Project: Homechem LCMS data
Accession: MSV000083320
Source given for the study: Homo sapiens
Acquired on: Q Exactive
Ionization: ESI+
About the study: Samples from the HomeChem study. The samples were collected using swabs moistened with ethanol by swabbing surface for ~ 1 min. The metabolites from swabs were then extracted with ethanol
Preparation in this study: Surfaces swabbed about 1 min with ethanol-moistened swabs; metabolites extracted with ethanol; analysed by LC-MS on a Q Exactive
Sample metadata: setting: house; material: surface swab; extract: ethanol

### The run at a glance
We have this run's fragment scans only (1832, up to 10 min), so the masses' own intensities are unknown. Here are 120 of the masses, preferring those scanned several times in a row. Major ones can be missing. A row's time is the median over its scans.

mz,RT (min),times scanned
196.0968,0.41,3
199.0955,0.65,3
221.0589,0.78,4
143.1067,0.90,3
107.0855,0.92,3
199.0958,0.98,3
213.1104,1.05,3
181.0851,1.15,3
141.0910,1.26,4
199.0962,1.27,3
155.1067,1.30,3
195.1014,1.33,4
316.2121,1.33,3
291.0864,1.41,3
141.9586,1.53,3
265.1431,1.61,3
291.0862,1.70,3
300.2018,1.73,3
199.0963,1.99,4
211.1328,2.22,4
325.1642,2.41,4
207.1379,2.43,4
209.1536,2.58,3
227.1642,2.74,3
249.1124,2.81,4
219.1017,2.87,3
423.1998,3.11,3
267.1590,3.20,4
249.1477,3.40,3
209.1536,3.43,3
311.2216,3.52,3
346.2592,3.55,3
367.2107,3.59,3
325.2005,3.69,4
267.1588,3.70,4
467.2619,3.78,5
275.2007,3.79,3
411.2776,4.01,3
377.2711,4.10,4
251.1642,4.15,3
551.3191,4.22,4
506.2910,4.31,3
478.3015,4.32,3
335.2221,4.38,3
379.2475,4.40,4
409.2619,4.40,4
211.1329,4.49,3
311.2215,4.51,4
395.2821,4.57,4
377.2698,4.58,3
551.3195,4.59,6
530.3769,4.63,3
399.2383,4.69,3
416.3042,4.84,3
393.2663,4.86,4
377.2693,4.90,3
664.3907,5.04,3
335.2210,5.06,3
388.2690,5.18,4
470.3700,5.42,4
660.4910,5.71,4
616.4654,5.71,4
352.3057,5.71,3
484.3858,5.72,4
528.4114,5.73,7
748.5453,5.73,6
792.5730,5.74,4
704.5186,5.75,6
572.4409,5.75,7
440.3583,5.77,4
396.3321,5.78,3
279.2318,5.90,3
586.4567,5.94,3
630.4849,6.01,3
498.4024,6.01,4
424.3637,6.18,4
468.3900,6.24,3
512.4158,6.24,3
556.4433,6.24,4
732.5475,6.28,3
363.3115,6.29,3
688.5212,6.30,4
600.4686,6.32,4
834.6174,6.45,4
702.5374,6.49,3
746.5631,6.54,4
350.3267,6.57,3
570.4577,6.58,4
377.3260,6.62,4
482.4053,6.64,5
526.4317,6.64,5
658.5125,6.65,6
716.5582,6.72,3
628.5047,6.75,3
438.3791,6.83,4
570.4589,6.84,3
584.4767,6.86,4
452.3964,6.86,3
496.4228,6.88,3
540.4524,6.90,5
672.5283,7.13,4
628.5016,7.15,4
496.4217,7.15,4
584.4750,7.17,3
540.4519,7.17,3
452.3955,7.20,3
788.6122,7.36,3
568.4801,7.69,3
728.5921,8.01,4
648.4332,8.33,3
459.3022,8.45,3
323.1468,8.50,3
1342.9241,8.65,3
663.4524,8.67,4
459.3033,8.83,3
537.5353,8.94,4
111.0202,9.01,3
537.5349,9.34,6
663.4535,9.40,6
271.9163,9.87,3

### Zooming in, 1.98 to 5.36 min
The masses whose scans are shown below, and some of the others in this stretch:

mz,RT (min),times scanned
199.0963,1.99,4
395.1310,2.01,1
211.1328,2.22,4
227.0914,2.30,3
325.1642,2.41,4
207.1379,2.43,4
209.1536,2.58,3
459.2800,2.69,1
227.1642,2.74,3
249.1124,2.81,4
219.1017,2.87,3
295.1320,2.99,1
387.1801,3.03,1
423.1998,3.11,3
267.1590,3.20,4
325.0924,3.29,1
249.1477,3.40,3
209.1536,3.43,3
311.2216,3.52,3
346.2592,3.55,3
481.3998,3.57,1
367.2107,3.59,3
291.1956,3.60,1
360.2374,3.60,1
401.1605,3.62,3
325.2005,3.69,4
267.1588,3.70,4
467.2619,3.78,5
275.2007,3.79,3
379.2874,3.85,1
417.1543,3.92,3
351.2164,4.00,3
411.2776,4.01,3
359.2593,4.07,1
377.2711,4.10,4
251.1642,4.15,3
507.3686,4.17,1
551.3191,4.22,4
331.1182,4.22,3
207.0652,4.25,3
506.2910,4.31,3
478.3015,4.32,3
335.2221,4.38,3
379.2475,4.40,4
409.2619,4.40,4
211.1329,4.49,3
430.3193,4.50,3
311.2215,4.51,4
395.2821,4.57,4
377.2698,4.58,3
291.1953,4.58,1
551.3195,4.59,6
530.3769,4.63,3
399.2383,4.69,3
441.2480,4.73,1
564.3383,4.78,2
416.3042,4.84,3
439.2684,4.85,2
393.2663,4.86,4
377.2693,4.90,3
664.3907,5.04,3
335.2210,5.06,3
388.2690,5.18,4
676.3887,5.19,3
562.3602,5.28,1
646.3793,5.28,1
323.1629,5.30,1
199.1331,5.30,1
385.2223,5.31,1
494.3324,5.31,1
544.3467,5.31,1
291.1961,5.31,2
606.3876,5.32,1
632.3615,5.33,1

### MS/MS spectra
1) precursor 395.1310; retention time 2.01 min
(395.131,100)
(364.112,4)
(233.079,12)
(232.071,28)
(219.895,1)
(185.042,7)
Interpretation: [M+Na]+ of C17H24O9: Syringin, COc1cc(C=CCO)cc(OC)c1OC1OC(CO)C(O)C(O)C1O, or an isomer much like it.
Peak assignments:
- 395.131 = precursor
- 364.112 = C16H21NaO8+•
- 233.079 = C11H14NaO4+
- 232.071 = C11H13NaO4+•
- 185.042 = C6H10NaO5+

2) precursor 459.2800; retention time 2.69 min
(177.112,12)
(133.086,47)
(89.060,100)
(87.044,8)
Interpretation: Best structure, with high confidence: decaethylene glycol, OCCOCCOCCOCCOCCOCCOCCOCCOCCOCCO (C20H42O11, [M+H]+).
Possible structures for C20H42O11 [M+H]+ (probability):
- decaethylene glycol, OCCOCCOCCOCCOCCOCCOCCOCCOCCOCCO (0.92)
- none of these (0.08)
Peak assignments:
- 177.112 = C8H17O4+ from *CCOCCOCCOCCO
- 133.086 = C6H13O3+ from *CCOCCOCCO
- 89.060 = C4H9O2+ from *CCOCCO
- 87.044 = C4H7O2+

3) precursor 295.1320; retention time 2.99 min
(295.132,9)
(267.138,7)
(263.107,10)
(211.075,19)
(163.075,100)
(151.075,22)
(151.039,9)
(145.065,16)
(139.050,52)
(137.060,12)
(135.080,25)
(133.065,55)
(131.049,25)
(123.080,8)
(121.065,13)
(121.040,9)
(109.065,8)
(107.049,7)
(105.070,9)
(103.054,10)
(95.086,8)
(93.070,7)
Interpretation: Composition C19H19O3+; not identified further.
Peak assignments:
- 295.132 = precursor
- 267.138 = C18H19O2+ (CO lost)
- 263.107 = C18H15O2+ (CH4O lost)
- 211.075 = C14H11O2+ (C5H8O lost)
- 163.075 = C10H11O2+
- 151.075 = C9H11O2+
- 151.039 = C8H7O3+
- 145.065 = C10H9O+
- 137.060 = C8H9O2+
- 135.080 = C9H11O+
- 133.065 = C9H9O+
- 131.049 = C9H7O+
- 123.080 = C8H11O+
- 121.065 = C8H9O+
- 109.065 = C7H9O+
- 107.049 = C7H7O+
- 105.070 = C8H9+
- 103.054 = C8H7+
- 95.086 = C7H11+
- 93.070 = C7H9+

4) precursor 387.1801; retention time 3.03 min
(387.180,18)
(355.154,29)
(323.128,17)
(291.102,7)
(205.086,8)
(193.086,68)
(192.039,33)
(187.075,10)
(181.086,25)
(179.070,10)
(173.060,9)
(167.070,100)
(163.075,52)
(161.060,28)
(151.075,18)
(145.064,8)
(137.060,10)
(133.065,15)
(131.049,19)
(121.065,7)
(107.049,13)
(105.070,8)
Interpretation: Composition C22H27O6+; not identified further.
Peak assignments:
- 387.180 = precursor
- 355.154 = C21H23O5+ (CH4O lost)
- 323.128 = C20H19O4+
- 291.102 = C19H15O3+
- 205.086 = C12H13O3+
- 193.086 = C11H13O3+
- 187.075 = C12H11O2+
- 181.086 = C10H13O3+
- 179.070 = C10H11O3+
- 173.060 = C11H9O2+
- 167.070 = C9H11O3+
- 163.075 = C10H11O2+
- 161.060 = C10H9O2+
- 151.075 = C9H11O2+
- 145.064 = C10H9O+
- 137.060 = C8H9O2+
- 133.065 = C9H9O+
- 131.049 = C9H7O+
- 121.065 = C8H9O+
- 107.049 = C7H7O+
- 105.070 = C8H9+

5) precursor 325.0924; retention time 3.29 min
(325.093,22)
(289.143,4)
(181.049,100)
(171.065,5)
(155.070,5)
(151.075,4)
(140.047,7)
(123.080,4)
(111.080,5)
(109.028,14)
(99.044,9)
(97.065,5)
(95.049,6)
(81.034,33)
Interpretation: Composition C15H17O8+; not identified further.
Possible structures for C15H20O10 [M+H-2H2O]+ (probability):
- COc1cc(C(=O)OCC2OC(O)C(O)C(O)C2O)cc(OC)c1O (0.16)
- none of these (0.84)
Peak assignments:
- 325.093 = precursor
- 181.049 = C9H9O4+
- 171.065 = C8H11O4+
- 155.070 = C8H11O3+
- 151.075 = C9H11O2+
- 123.080 = C8H11O+
- 111.080 = C7H11O+
- 109.028 = C6H5O2+
- 99.044 = C5H7O2+
- 97.065 = C6H9O+
- 95.049 = C6H7O+
- 81.034 = C5H5O+

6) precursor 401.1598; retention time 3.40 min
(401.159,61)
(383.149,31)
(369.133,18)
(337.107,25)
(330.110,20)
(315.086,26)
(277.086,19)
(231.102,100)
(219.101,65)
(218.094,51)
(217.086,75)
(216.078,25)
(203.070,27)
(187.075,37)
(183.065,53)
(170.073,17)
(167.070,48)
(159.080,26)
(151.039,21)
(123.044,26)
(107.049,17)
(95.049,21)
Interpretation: Composition C22H25O7+; not identified further.
Possible structures for C22H26O8 [M+H-H2O]+ (probability):
- COc1cc2c(c(OC)c1O)C1c3c(cc(OC)c(O)c3OC)OCC(C2)C1CO (0.07)
- syringaresinol, COc1cc(C2OCC3C(c4cc(OC)c(O)c(OC)c4)OCC23)cc(OC)c1O (0.05)
- none of these (0.88)
Peak assignments:
- 401.159 = precursor
- 383.149 = C22H23O6+ (H2O lost)
- 369.133 = C21H21O6+ (CH4O lost)
- 337.107 = C20H17O5+
- 330.110 = C18H18O6+•
- 315.086 = C17H15O6+ (C5H10O lost)
- 231.102 = C14H15O3+
- 219.101 = C13H15O3+
- 218.094 = C13H14O3+•
- 217.086 = C13H13O3+
- 216.078 = C13H12O3+•
- 203.070 = C12H11O3+
- 187.075 = C12H11O2+
- 183.065 = C9H11O4+
- 170.073 = C12H10O+•
- 167.070 = C9H11O3+
- 159.080 = C11H11O+
- 151.039 = C8H7O3+
- 123.044 = C7H7O2+
- 107.049 = C7H7O+
- 95.049 = C6H7O+

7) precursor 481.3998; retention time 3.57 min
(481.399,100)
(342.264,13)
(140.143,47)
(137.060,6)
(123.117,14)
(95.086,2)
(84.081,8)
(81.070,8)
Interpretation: Ion C28H53N2O4+, likely [M+H]+ of C28H52N2O4; structure open. Class: Fatty Acyls.
Possible structures for C28H52N2O4 [M+H]+ (probability):
- Bis(2,2,6,6-tetramethyl-4-piperidyl)sebacate, CC1(C)CC(OC(=O)CCCCCCCCC(=O)OC2CC(C)(C)NC(C)(C)C2)CC(C)(C)N1 (0.16)
- CC1(C)CC(OC(=O)C(CCCCCCCC(=O)O)C2CC(C)(C)NC(C)(C)C2)CC(C)(C)N1 (0.04)
- bis(2,2,4,6-tetramethylpiperidin-4-yl) decanedioate, CC1CC(C)(OC(=O)CCCCCCCCC(=O)OC2(C)CC(C)NC(C)(C)C2)CC(C)(C)N1 (0.03)
- bis(2,2,6,6-tetramethylpiperidin-3-yl) decanedioate, CC1(C)CCC(OC(=O)CCCCCCCCC(=O)OC2CCC(C)(C)NC2(C)C)C(C)(C)N1 (0.03)
- none of these (0.74)
Peak assignments:
- 481.399 = precursor
- 342.264 = C19H36NO4+
- 140.143 = C9H18N+
- 137.060 = C8H9O2+
- 123.117 = C9H15+
- 95.086 = C7H11+
- 84.081 = C5H10N+
- 81.070 = C6H9+

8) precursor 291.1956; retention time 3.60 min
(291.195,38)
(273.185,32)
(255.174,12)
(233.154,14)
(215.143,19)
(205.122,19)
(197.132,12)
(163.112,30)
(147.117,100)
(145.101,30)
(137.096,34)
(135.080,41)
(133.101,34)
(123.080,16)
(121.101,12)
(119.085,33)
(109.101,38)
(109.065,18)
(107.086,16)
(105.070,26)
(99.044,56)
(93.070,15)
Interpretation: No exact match. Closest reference: 7-methylidene-10-oxo-4-propan-2-ylundec-5-enoic acid, C=C(C=CC(CCC(=O)O)C(C)C)CCC(C)=O ([M+H-H2O]+ 235.1693), shifted by +56.0262 (+C3H4O). Ion formula C18H27O3+. The link is tentative.
Peak assignments:
- 291.195 = precursor
- 273.185 = C18H25O2+ (H2O lost)
- 255.174 = C18H23O+ (2 H2O lost)
- 233.154 = C15H21O2+ (C3H6O lost)
- 215.143 = C15H19O+ (C3H8O2 lost)
- 163.112 = C11H15O+
- 147.117 = C11H15+
- 137.096 = C9H13O+
- 135.080 = C9H11O+
- 133.101 = C10H13+
- 123.080 = C8H11O+
- 121.101 = C9H13+
- 119.085 = C9H11+
- 109.101 = C8H13+
- 109.065 = C7H9O+
- 107.086 = C8H11+
- 105.070 = C8H9+
- 99.044 = C5H7O2+
- 93.070 = C7H9+

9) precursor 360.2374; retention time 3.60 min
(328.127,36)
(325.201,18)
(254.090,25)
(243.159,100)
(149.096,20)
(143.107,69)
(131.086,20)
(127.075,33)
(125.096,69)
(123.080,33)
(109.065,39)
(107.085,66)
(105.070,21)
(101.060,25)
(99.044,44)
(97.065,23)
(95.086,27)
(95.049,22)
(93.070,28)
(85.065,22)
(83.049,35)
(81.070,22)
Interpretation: Ion C18H34NO6+, likely [M+NH4]+ of C18H30O6; structure open.
Peak assignments:
- 325.201 = C18H29O5+ (H2O + NH3 lost)
- 243.159 = C13H23O4+
- 149.096 = C10H13O+
- 143.107 = C8H15O2+
- 131.086 = C10H11+
- 127.075 = C7H11O2+
- 125.096 = C8H13O+
- 123.080 = C8H11O+
- 109.065 = C7H9O+
- 107.085 = C8H11+
- 105.070 = C8H9+
- 101.060 = C5H9O2+
- 99.044 = C5H7O2+
- 97.065 = C6H9O+
- 95.086 = C7H11+
- 95.049 = C6H7O+
- 93.070 = C7H9+
- 85.065 = C5H9O+
- 83.049 = C5H7O+
- 81.070 = C6H9+

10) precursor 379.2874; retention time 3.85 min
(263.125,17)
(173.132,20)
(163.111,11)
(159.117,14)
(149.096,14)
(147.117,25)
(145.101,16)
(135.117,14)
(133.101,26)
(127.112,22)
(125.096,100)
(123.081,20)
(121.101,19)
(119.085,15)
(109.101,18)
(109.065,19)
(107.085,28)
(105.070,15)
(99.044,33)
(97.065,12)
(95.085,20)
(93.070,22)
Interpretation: Best formula C20H42O4S as [M+H]+; not identified further.
Peak assignments:
- 173.132 = C13H17+
- 163.111 = C11H15O+
- 159.117 = C12H15+
- 149.096 = C10H13O+
- 147.117 = C11H15+
- 145.101 = C11H13+
- 135.117 = C10H15+
- 133.101 = C10H13+
- 127.112 = C8H15O+
- 125.096 = C8H13O+
- 123.081 = C8H11O+
- 121.101 = C9H13+
- 119.085 = C9H11+
- 109.101 = C8H13+
- 109.065 = C7H9O+
- 107.085 = C8H11+
- 105.070 = C8H9+
- 99.044 = C5H7O2+
- 97.065 = C6H9O+
- 95.085 = C7H11+
- 93.070 = C7H9+

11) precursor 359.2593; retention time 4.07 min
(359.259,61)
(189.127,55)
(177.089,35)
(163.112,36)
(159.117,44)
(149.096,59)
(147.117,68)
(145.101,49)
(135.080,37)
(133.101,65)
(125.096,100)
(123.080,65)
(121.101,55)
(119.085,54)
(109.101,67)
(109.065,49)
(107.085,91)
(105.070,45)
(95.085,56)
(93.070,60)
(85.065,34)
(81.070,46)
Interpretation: Tentative composition C23H35O3+.
Peak assignments:
- 359.259 = precursor
- 189.127 = C13H17O+
- 163.112 = C11H15O+
- 159.117 = C12H15+
- 149.096 = C10H13O+
- 147.117 = C11H15+
- 145.101 = C11H13+
- 135.080 = C9H11O+
- 133.101 = C10H13+
- 125.096 = C8H13O+
- 123.080 = C8H11O+
- 121.101 = C9H13+
- 119.085 = C9H11+
- 109.101 = C8H13+
- 109.065 = C7H9O+
- 107.085 = C8H11+
- 105.070 = C8H9+
- 95.085 = C7H11+
- 93.070 = C7H9+
- 85.065 = C5H9O+
- 81.070 = C6H9+

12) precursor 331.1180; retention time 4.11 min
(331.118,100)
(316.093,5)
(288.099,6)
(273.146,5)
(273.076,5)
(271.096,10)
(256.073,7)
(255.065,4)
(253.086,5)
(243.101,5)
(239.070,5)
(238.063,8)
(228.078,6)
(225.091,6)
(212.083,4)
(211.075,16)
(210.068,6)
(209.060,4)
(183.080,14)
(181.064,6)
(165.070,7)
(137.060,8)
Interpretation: Tentative composition C18H19O6+.
Peak assignments:
- 331.118 = precursor
- 316.093 = C17H16O6+•
- 288.099 = C16H16O5+•
- 273.076 = C15H13O5+ (C3H6O lost)
- 271.096 = C16H15O4+ (C2H4O2 lost)
- 256.073 = C15H12O4+•
- 255.065 = C15H11O4+ (C3H8O2 lost)
- 253.086 = C16H13O3+ (C2H6O3 lost)
- 243.101 = C15H15O3+ (C3H4O3 lost)
- 239.070 = C15H11O3+ (C3H8O3 lost)
- 238.063 = C15H10O3+•
- 228.078 = C14H12O3+•
- 225.091 = C15H13O2+
- 212.083 = C14H12O2+•
- 211.075 = C14H11O2+
- 210.068 = C14H10O2+•
- 209.060 = C14H9O2+
- 183.080 = C13H11O+
- 181.064 = C13H9O+
- 165.070 = C13H9+
- 137.060 = C8H9O2+

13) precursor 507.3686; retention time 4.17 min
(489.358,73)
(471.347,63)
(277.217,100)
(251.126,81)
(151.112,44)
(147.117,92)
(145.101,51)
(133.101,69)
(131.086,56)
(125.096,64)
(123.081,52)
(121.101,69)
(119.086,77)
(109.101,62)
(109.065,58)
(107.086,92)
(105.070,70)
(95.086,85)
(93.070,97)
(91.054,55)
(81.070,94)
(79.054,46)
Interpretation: Composition C30H51O6+; not identified further.
Peak assignments:
- 489.358 = C30H49O5+ (H2O lost)
- 471.347 = C30H47O4+ (2 H2O lost)
- 277.217 = C18H29O2+
- 151.112 = C10H15O+
- 147.117 = C11H15+
- 145.101 = C11H13+
- 133.101 = C10H13+
- 131.086 = C10H11+
- 125.096 = C8H13O+
- 123.081 = C8H11O+
- 121.101 = C9H13+
- 119.086 = C9H11+
- 109.101 = C8H13+
- 109.065 = C7H9O+
- 107.086 = C8H11+
- 105.070 = C8H9+
- 95.086 = C7H11+
- 93.070 = C7H9+
- 91.054 = C7H7+
- 81.070 = C6H9+
- 79.054 = C6H7+

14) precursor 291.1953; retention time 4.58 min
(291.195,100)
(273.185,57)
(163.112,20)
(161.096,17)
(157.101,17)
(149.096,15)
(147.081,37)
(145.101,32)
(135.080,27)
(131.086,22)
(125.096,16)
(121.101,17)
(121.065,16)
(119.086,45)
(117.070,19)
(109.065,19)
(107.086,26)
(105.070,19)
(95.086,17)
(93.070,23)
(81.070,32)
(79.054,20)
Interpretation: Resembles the [M+H-2H2O]+ spectrum of FA 18:2;O3 (m/z 293.2111); the precursor differs by -H2. That gives C18H27O3+. The scaffold is a hypothesis.
Peak assignments:
- 291.195 = precursor
- 273.185 = C18H25O2+ (H2O lost)
- 163.112 = C11H15O+
- 161.096 = C11H13O+
- 157.101 = C12H13+
- 149.096 = C10H13O+
- 147.081 = C10H11O+
- 145.101 = C11H13+
- 135.080 = C9H11O+
- 131.086 = C10H11+
- 125.096 = C8H13O+
- 121.101 = C9H13+
- 121.065 = C8H9O+
- 119.086 = C9H11+
- 117.070 = C9H9+
- 109.065 = C7H9O+
- 107.086 = C8H11+
- 105.070 = C8H9+
- 95.086 = C7H11+
- 93.070 = C7H9+
- 81.070 = C6H9+
- 79.054 = C6H7+

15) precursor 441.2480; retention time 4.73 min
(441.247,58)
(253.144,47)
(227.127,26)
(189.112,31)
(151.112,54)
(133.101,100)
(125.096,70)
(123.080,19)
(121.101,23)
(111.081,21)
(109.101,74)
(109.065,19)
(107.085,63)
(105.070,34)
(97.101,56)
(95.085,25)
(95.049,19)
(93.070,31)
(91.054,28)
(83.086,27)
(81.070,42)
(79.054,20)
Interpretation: Tentative composition C23H37O8+. Possibly formed in the source.
Peak assignments:
- 441.247 = precursor
- 253.144 = C14H21O4+
- 227.127 = C12H19O4+
- 189.112 = C9H17O4+
- 151.112 = C10H15O+
- 133.101 = C10H13+
- 125.096 = C8H13O+
- 123.080 = C8H11O+
- 121.101 = C9H13+
- 111.081 = C7H11O+
- 109.101 = C8H13+
- 109.065 = C7H9O+
- 107.085 = C8H11+
- 105.070 = C8H9+
- 97.101 = C7H13+
- 95.085 = C7H11+
- 95.049 = C6H7O+
- 93.070 = C7H9+
- 91.054 = C7H7+
- 83.086 = C6H11+
- 81.070 = C6H9+
- 79.054 = C6H7+

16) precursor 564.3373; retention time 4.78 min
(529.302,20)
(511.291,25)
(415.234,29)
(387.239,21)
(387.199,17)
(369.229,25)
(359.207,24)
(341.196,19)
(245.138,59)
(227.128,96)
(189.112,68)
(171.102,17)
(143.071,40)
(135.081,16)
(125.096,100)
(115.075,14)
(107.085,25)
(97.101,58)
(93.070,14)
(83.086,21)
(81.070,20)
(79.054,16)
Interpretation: Ion C27H50NO11+, likely [M+NH4]+ of C27H46O11; structure open.
Peak assignments:
- 529.302 = C27H45O10+ (H2O + NH3 lost)
- 511.291 = C27H43O9+ (2 H2O + NH3 lost)
- 415.234 = C21H35O8+
- 387.239 = C20H35O7+
- 359.207 = C18H31O7+
- 341.196 = C18H29O6+
- 245.138 = C12H21O5+
- 227.128 = C12H19O4+
- 189.112 = C9H17O4+
- 171.102 = C9H15O3+
- 143.071 = C7H11O3+
- 135.081 = C9H11O+
- 125.096 = C8H13O+
- 115.075 = C6H11O2+
- 107.085 = C8H11+
- 97.101 = C7H13+
- 93.070 = C7H9+
- 83.086 = C6H11+
- 81.070 = C6H9+
- 79.054 = C6H7+

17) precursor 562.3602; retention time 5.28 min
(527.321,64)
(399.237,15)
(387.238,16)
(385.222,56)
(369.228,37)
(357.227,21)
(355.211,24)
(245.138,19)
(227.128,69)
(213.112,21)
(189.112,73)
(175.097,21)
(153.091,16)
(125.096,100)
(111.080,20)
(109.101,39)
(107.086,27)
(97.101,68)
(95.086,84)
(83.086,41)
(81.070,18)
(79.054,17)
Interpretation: Tentative composition C28H52NO10+.
Peak assignments:
- 527.321 = C28H47O9+ (H2O + NH3 lost)
- 399.237 = C21H35O7+
- 387.238 = C20H35O7+
- 385.222 = C20H33O7+
- 369.228 = C20H33O6+
- 357.227 = C19H33O6+
- 355.211 = C19H31O6+
- 245.138 = C12H21O5+
- 227.128 = C12H19O4+
- 213.112 = C11H17O4+
- 189.112 = C9H17O4+
- 175.097 = C8H15O4+
- 153.091 = C9H13O2+
- 125.096 = C8H13O+
- 111.080 = C7H11O+
- 109.101 = C8H13+
- 107.086 = C8H11+
- 97.101 = C7H13+
- 95.086 = C7H11+
- 83.086 = C6H11+
- 81.070 = C6H9+
- 79.054 = C6H7+

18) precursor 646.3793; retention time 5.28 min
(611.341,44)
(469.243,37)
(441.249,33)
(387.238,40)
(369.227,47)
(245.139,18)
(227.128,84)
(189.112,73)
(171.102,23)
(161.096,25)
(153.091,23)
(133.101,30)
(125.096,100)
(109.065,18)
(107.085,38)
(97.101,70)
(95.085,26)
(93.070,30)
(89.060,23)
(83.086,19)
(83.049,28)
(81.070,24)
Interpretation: Tentative composition C32H56NO12+. This ion alone may not settle the call.
Peak assignments:
- 611.341 = C32H51O11+ (H2O + NH3 lost)
- 469.243 = C24H37O9+
- 441.249 = C23H37O8+
- 387.238 = C20H35O7+
- 369.227 = C20H33O6+
- 245.139 = C12H21O5+
- 227.128 = C12H19O4+
- 189.112 = C9H17O4+
- 171.102 = C9H15O3+
- 161.096 = C11H13O+
- 153.091 = C9H13O2+
- 133.101 = C10H13+
- 125.096 = C8H13O+
- 109.065 = C7H9O+
- 107.085 = C8H11+
- 97.101 = C7H13+
- 95.085 = C7H11+
- 93.070 = C7H9+
- 89.060 = C4H9O2+
- 83.086 = C6H11+
- 83.049 = C5H7O+
- 81.070 = C6H9+

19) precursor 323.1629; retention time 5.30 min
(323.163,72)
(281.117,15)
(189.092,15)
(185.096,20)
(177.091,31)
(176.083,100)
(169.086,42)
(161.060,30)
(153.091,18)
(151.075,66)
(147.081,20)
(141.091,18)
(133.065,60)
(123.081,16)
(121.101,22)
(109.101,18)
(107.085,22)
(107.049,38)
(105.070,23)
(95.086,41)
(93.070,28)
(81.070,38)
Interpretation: Formula candidates: C21H23O3+ 0.40. Losses from the precursor: C3H6 to 281.117. Fragments with one fitting formula: 141.091 C8H13O2+, 123.081 C8H11O+, 121.101 C9H13+, 109.101 C8H13+, 107.085 C8H11+, 107.049 C7H7O+, 105.070 C8H9+, 95.086 C7H11+, 93.070 C7H9+, 81.070 C6H9+.

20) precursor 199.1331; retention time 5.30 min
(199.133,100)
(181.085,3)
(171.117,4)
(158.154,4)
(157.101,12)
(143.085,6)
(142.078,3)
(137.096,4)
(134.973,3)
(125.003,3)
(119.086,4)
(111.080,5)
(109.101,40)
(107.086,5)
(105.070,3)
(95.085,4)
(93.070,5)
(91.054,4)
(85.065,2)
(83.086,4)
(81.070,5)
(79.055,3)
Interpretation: Ion C11H19O3+, likely [M+H]+ of C11H18O3; structure open.
Peak assignments:
- 199.133 = precursor
- 137.096 = C9H13O+ (C2H6O2 lost)
- 119.086 = C9H11+
- 111.080 = C7H11O+ (C4H8O2 lost)
- 109.101 = C8H13+ (C3H6O3 lost)
- 107.086 = C8H11+ (C3H8O3 lost)
- 105.070 = C8H9+
- 95.085 = C7H11+
- 93.070 = C7H9+
- 91.054 = C7H7+
- 85.065 = C5H9O+
- 83.086 = C6H11+
- 81.070 = C6H9+
- 79.055 = C6H7+

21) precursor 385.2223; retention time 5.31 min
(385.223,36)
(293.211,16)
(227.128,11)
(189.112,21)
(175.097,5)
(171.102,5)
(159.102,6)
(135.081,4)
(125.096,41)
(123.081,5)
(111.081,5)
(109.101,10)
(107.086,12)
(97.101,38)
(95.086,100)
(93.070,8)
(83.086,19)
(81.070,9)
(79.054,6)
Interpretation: Formula candidates: C20H33O7+ 0.90. Under C20H33O7+: fragment formulas: 293.211 C18H29O3+, 227.128 C12H19O4+, 189.112 C9H17O4+, 175.097 C8H15O4+, 171.102 C9H15O3+, 159.102 C8H15O3+, 135.081 C9H11O+, 125.096 C8H13O+, 123.081 C8H11O+, 111.081 C7H11O+, 109.101 C8H13+, 107.086 C8H11+, 97.101 C7H13+, 95.086 C7H11+, 93.070 C7H9+, 83.086 C6H11+, 81.070 C6H9+, 79.054 C6H7+.

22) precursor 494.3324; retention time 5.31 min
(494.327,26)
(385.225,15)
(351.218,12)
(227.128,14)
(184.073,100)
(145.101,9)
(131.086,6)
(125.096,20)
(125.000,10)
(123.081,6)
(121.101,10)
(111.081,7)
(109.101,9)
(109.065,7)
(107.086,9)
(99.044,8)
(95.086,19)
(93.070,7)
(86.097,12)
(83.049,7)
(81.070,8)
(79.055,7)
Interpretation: Fragments with one fitting formula: 145.101 C11H13+, 131.086 C10H11+, 125.096 C8H13O+, 123.081 C8H11O+, 121.101 C9H13+, 111.081 C7H11O+, 109.101 C8H13+, 109.065 C7H9O+, 107.086 C8H11+, 99.044 C5H7O2+, 95.086 C7H11+, 93.070 C7H9+, 86.097 C5H12N+, 83.049 C5H7O+, 81.070 C6H9+, 79.055 C6H7+.

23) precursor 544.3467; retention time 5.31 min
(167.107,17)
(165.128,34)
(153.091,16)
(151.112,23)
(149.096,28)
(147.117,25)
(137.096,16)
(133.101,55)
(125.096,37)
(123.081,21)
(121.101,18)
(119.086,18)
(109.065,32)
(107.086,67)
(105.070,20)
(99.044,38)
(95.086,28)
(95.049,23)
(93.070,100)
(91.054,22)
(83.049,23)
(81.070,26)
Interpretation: Tentative composition C28H50NO9+. This ion alone may not settle the call.
Peak assignments:
- 167.107 = C10H15O2+
- 165.128 = C11H17O+
- 153.091 = C9H13O2+
- 151.112 = C10H15O+
- 149.096 = C10H13O+
- 147.117 = C11H15+
- 137.096 = C9H13O+
- 133.101 = C10H13+
- 125.096 = C8H13O+
- 123.081 = C8H11O+
- 121.101 = C9H13+
- 119.086 = C9H11+
- 109.065 = C7H9O+
- 107.086 = C8H11+
- 105.070 = C8H9+
- 99.044 = C5H7O2+
- 95.086 = C7H11+
- 95.049 = C6H7O+
- 93.070 = C7H9+
- 91.054 = C7H7+
- 83.049 = C5H7O+
- 81.070 = C6H9+

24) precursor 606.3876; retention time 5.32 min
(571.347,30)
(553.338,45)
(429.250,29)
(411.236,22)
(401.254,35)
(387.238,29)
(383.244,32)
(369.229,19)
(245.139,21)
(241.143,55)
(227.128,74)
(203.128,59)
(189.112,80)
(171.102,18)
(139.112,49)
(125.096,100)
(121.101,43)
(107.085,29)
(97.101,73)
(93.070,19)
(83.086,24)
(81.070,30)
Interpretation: Tentative composition C30H56NO11+.
Peak assignments:
- 571.347 = C30H51O10+ (H2O + NH3 lost)
- 553.338 = C30H49O9+ (2 H2O + NH3 lost)
- 401.254 = C21H37O7+
- 387.238 = C20H35O7+
- 383.244 = C21H35O6+
- 245.139 = C12H21O5+
- 241.143 = C13H21O4+
- 227.128 = C12H19O4+
- 203.128 = C10H19O4+
- 189.112 = C9H17O4+
- 171.102 = C9H15O3+
- 139.112 = C9H15O+
- 125.096 = C8H13O+
- 121.101 = C9H13+
- 107.085 = C8H11+
- 97.101 = C7H13+
- 93.070 = C7H9+
- 83.086 = C6H11+
- 81.070 = C6H9+

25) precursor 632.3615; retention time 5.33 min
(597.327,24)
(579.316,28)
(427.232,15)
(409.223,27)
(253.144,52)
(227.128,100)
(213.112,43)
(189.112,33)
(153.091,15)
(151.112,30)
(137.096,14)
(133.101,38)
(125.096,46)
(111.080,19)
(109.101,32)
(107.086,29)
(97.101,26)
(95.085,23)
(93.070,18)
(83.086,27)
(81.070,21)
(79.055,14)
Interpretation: Formula candidates: C35H54NO7S+ 0.33; C31H54NO12+ 0.16. Fragments with one fitting formula: 151.112 C10H15O+, 137.096 C9H13O+, 133.101 C10H13+, 125.096 C8H13O+, 111.080 C7H11O+, 109.101 C8H13+, 107.086 C8H11+, 97.101 C7H13+, 95.085 C7H11+, 93.070 C7H9+, 83.086 C6H11+, 81.070 C6H9+, 79.055 C6H7+.

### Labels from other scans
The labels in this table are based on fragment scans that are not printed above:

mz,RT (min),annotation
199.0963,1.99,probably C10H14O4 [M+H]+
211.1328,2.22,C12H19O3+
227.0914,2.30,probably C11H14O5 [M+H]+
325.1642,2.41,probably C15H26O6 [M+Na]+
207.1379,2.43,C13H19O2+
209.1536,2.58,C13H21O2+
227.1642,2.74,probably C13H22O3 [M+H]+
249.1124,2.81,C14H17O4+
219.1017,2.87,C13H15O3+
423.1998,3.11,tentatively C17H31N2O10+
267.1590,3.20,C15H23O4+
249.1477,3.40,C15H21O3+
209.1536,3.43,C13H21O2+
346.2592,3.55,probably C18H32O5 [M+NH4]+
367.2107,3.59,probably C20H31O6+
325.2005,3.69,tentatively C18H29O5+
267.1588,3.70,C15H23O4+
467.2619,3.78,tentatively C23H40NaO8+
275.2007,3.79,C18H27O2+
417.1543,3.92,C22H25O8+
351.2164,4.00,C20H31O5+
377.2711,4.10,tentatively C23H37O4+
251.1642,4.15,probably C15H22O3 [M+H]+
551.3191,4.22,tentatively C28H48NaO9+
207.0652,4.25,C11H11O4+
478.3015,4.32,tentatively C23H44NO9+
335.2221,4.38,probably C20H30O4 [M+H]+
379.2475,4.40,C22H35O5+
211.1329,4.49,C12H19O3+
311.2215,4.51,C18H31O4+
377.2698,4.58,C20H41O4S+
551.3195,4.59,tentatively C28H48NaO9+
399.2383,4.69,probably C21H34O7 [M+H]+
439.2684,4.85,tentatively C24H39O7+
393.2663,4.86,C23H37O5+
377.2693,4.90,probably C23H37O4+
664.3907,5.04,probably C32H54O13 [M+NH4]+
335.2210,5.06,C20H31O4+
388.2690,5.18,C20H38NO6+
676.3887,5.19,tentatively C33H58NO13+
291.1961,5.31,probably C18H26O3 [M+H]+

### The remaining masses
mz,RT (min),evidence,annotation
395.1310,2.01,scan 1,"Syringin or an isomer, C17H24O9 [M+Na]+"
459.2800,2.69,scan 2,"decaethylene glycol, C20H42O11 [M+H]+, usually a lab contaminant"
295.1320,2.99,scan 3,C19H19O3+
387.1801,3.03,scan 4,C22H27O6+
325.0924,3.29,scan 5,C15H17O8+
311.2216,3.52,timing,probably [M+H-H2O]+ of the molecule that gives 346.2592 (C18H32O5)
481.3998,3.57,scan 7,probably C28H52N2O4 [M+H]+
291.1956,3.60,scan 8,C18H27O3+
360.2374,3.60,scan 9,probably C18H30O6 [M+NH4]+
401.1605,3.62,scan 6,C22H25O7+
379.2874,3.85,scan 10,probably C20H42O4S [M+H]+
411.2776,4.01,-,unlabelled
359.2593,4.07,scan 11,tentatively C23H35O3+
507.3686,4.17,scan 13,C30H51O6+
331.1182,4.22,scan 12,tentatively C18H19O6+
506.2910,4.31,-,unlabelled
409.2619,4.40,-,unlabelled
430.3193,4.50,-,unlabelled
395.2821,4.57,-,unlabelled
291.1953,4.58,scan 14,C18H27O3+
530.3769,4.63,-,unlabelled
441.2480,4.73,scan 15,tentatively C23H37O8+
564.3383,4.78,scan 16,probably C27H46O11 [M+NH4]+
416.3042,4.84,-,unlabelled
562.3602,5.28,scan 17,tentatively C28H52NO10+
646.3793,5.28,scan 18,tentatively C32H56NO12+
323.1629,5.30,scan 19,unlabelled
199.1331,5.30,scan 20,probably C11H18O3 [M+H]+
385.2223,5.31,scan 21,unlabelled
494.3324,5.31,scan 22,unlabelled
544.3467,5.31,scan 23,tentatively C28H50NO9+
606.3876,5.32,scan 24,tentatively C30H56NO11+
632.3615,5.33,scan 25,unlabelled

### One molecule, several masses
- At 3.55 min, 2 masses probably come from one molecule, C18H32O5: 346.2592 [M+NH4]+ and 311.2216 [M+H-H2O]+.